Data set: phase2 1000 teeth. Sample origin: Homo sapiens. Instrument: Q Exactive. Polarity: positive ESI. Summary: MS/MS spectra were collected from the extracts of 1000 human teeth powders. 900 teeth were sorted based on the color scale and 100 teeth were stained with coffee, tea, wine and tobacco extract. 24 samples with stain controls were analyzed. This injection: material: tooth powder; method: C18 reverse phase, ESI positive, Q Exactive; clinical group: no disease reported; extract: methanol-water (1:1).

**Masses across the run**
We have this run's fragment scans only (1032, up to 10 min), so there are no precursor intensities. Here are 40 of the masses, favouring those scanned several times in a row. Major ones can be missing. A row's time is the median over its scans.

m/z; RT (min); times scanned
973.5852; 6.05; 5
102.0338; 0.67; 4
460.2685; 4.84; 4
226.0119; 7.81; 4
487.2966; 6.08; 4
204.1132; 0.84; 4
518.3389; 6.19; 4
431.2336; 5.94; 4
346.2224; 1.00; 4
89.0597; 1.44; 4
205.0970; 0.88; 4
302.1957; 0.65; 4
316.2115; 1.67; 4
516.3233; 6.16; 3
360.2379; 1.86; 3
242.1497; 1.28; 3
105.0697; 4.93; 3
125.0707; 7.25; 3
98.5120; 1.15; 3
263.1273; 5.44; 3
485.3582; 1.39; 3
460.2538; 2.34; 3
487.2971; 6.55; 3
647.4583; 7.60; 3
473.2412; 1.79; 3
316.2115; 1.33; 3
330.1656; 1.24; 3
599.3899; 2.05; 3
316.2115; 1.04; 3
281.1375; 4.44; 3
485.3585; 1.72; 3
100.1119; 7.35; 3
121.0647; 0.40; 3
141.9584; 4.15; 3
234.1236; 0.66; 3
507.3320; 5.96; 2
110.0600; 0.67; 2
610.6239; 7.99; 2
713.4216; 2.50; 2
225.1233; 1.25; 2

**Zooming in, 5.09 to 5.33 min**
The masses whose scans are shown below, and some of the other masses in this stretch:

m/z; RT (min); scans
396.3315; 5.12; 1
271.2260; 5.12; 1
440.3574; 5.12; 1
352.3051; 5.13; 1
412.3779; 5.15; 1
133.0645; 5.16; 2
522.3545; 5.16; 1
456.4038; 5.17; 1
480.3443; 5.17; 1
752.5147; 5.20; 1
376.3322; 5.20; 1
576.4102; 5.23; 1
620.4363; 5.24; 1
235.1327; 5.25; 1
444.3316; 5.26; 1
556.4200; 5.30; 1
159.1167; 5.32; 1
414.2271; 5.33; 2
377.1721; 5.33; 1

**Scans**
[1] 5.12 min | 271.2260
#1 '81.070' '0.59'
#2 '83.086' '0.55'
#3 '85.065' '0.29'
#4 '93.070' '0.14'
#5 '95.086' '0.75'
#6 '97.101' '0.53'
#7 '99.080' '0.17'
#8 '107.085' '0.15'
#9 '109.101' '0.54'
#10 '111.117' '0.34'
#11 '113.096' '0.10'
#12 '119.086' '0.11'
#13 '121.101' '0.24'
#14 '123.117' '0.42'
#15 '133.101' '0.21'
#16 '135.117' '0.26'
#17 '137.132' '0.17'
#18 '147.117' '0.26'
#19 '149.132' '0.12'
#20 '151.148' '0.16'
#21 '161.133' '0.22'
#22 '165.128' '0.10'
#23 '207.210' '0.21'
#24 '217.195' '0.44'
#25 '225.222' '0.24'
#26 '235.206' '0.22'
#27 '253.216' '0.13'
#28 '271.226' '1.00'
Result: Level 3: related to the [M+H]+ ion of 12-Hydroxy lauric acid, O=C(O)CCCCCCCCCCCO, with +C4H6 (+54.0470 Da). Formula C16H30O3, [M+H]+. Treat the relationship as a lead only.
Peak formulas, by exact mass:
- m/z 271.226 precursor
- m/z 253.216 C16H29O2+ (H2O lost)
- m/z 235.206 C16H27O+ (2 H2O lost)
- m/z 217.195 C16H25+ (3 H2O lost)
- m/z 151.148 C11H19+
- m/z 149.132 C11H17+
- m/z 147.117 C11H15+
- m/z 137.132 C10H17+
- m/z 135.117 C10H15+
- m/z 133.101 C10H13+
- m/z 123.117 C9H15+
- m/z 121.101 C9H13+
- m/z 113.096 C7H13O+
- m/z 111.117 C8H15+
- m/z 109.101 C8H13+
- m/z 107.085 C8H11+
- m/z 99.080 C6H11O+
- m/z 97.101 C7H13+
- m/z 95.086 C7H11+
- m/z 93.070 C7H9+
- m/z 85.065 C5H9O+
- m/z 83.086 C6H11+
- m/z 81.070 C6H9+

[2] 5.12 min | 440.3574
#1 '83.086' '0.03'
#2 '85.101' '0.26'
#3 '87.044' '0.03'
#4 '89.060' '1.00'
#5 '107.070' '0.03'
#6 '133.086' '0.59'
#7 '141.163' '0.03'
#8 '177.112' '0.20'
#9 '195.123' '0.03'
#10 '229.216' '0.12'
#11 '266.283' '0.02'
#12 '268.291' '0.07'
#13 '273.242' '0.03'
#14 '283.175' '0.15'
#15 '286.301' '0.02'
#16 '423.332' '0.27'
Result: Ion C22H50NO7+, likely [M+NH4]+ of C22H46O7; structure open. Estimated probability 0.99. Class: Organooxygen compounds.
Possible structures for C22H46O7 [M+NH4]+ (probability):
- 0.45 CCCCCCCCCCOCCOCCOCCOCCOCCOCCO
- 0.06 CC(C)CCCCCCCOCCOCCOCCOCCOCCOCCO
- 0.49 something else
Peak formulas, by exact mass:
- m/z 423.332 C22H47O7+ (NH3 lost)
- m/z 283.175 C12H27O7+
- m/z 229.216 C14H29O2+
- m/z 177.112 C8H17O4+
- m/z 133.086 C6H13O3+
- m/z 89.060 C4H9O2+
- m/z 85.101 C6H13+

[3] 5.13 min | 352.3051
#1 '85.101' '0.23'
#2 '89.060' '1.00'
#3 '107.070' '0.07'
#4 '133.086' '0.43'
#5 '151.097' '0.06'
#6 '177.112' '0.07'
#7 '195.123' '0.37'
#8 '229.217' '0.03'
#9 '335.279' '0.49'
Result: Ion C18H42NO5+, likely [M+NH4]+ of C18H38O5; structure open. Estimated probability 0.99. Class: Organooxygen compounds.
Possible structures for C18H38O5 [M+NH4]+ (probability):
- 0.37 2-[2-[2-(2-decoxyethoxy)ethoxy]ethoxy]ethanol, CCCCCCCCCCOCCOCCOCCOCCO
- 0.05 2-[2-[2-[2-(8-methylnonoxy)ethoxy]ethoxy]ethoxy]ethanol, CC(C)CCCCCCCOCCOCCOCCOCCO
- 0.58 something else
Peak formulas, by exact mass:
- m/z 335.279 C18H39O5+ (NH3 lost)
- m/z 195.123 C8H19O5+
- m/z 151.097 C6H15O4+
- m/z 107.070 C4H11O3+
- m/z 85.101 C6H13+

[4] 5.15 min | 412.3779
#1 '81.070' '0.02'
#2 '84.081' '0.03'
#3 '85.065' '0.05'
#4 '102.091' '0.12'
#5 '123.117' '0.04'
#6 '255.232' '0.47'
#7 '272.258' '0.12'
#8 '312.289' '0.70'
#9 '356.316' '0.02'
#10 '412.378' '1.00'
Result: Ion C25H50NO3+, likely [M+H]+ of C25H49NO3; structure open. Estimated probability 0.90. Class: Fatty Acyls.
Possible structures for C25H49NO3 [M+H]+ (probability):
- 0.18 CCCCCCCCCCCCCC(=O)OCCN1C(C)(C)CC(O)CC1(C)C (in silico)
- 0.82 something else
Peak formulas, by exact mass:
- m/z 412.378 precursor
- m/z 312.289 C19H38NO2+
- m/z 272.258 C16H34NO2+
- m/z 255.232 C16H31O2+
- m/z 123.117 C9H15+
- m/z 102.091 C5H12NO+
- m/z 85.065 C5H9O+

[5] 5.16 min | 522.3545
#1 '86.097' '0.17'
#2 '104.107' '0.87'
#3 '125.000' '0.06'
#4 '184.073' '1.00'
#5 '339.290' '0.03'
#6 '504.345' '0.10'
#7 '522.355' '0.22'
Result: [M+H]+ of LPC 18:1, C26H52NO7P (rule-based lipid annotation).
Peak formulas, by exact mass:
- m/z 522.355 precursor
- m/z 504.345 C26H51NO6P+ (H2O lost)
- m/z 184.073 C5H15NO4P+
- m/z 125.000 C2H6O4P+
- m/z 104.107 C5H14NO+
- m/z 86.097 C5H12N+

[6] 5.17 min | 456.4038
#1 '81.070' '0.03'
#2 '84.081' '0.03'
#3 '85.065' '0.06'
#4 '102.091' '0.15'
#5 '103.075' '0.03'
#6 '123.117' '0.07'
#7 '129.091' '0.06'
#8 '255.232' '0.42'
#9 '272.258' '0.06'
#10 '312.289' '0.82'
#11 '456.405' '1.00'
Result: Composition C27H54NO4+; not identified further. Estimated probability 0.99. Class: Fatty Acyls.
Peak formulas, by exact mass:
- m/z 456.405 precursor
- m/z 312.289 C19H38NO2+
- m/z 272.258 C16H34NO2+
- m/z 255.232 C16H31O2+
- m/z 129.091 C7H13O2+
- m/z 123.117 C9H15+
- m/z 102.091 C5H12NO+
- m/z 85.065 C5H9O+

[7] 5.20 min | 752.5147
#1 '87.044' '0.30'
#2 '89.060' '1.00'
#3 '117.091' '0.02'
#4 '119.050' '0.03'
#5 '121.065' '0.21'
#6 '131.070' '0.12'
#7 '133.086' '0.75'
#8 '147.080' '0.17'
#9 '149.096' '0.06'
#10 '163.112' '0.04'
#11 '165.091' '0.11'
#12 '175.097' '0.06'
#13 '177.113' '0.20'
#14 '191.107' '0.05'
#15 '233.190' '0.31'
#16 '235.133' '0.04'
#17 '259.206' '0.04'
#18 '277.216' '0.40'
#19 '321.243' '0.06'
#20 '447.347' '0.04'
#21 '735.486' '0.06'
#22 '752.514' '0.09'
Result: Ion C38H74NO13+, likely [M+NH4]+ of C38H70O13; structure open. Estimated probability 0.96.
Possible structures for C38H70O13 [M+NH4]+ (probability):
- 0.48 CC(C)(C)CC(C)(C)c1ccc(OCCOCCOCCOCCOCCOCCOCCOCCOCCOCCOCCOCCO)cc1
- 0.12 CCCCCCCCc1ccc(OCCOCCOCCOCCOCCOCCOCCOCCOCCOCCOCCOCCO)cc1
- 0.40 something else
Peak formulas, by exact mass:
- m/z 752.514 precursor
- m/z 735.486 C38H71O13+ (NH3 lost)
- m/z 321.243 C20H33O3+
- m/z 277.216 C18H29O2+
- m/z 233.190 C16H25O+
- m/z 191.107 C12H15O2+
- m/z 177.113 C8H17O4+
- m/z 175.097 C8H15O4+
- m/z 165.091 C10H13O2+
- m/z 163.112 C11H15O+
- m/z 149.096 C10H13O+
- m/z 147.080 C10H11O+
- m/z 133.086 C6H13O3+
- m/z 131.070 C6H11O3+
- m/z 121.065 C8H9O+
- m/z 89.060 C4H9O2+
- m/z 87.044 C4H7O2+

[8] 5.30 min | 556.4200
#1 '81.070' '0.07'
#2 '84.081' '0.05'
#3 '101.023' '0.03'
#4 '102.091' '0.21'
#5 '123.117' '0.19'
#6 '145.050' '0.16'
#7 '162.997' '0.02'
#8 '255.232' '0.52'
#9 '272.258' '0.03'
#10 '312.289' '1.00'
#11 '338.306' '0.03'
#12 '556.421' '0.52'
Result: Ion formula probably C31H58NO7+. Estimated probability 0.81.
Peak formulas, by exact mass:
- m/z 556.421 precursor
- m/z 312.289 C19H38NO2+
- m/z 255.232 C16H31O2+
- m/z 145.050 C6H9O4+
- m/z 123.117 C9H15+
- m/z 102.091 C5H12NO+
- m/z 84.081 C5H10N+
- m/z 81.070 C6H9+

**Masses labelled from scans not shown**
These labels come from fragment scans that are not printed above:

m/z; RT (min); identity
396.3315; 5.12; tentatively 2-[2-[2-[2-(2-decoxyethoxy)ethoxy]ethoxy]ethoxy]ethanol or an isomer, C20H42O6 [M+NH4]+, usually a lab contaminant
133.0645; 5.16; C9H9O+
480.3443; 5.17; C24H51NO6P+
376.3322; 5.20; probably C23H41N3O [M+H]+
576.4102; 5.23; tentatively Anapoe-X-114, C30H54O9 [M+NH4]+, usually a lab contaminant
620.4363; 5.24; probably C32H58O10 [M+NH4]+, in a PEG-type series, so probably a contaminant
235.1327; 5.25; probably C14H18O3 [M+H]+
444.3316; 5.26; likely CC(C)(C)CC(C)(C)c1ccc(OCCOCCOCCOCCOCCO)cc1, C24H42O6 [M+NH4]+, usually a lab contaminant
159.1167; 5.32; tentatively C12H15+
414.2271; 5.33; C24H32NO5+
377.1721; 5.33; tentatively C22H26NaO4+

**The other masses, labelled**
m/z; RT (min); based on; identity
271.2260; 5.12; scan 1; probably C16H30O3 [M+H]+
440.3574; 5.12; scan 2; probably C22H46O7 [M+NH4]+
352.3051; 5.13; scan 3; probably C18H38O5 [M+NH4]+
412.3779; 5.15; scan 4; probably C25H49NO3 [M+H]+
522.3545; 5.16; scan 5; LPC 18:1, C26H52NO7P [M+H]+
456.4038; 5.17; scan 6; C27H54NO4+
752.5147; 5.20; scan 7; probably C38H70O13 [M+NH4]+, in a PEG-type series, so probably a contaminant
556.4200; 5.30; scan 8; tentatively C31H58NO7+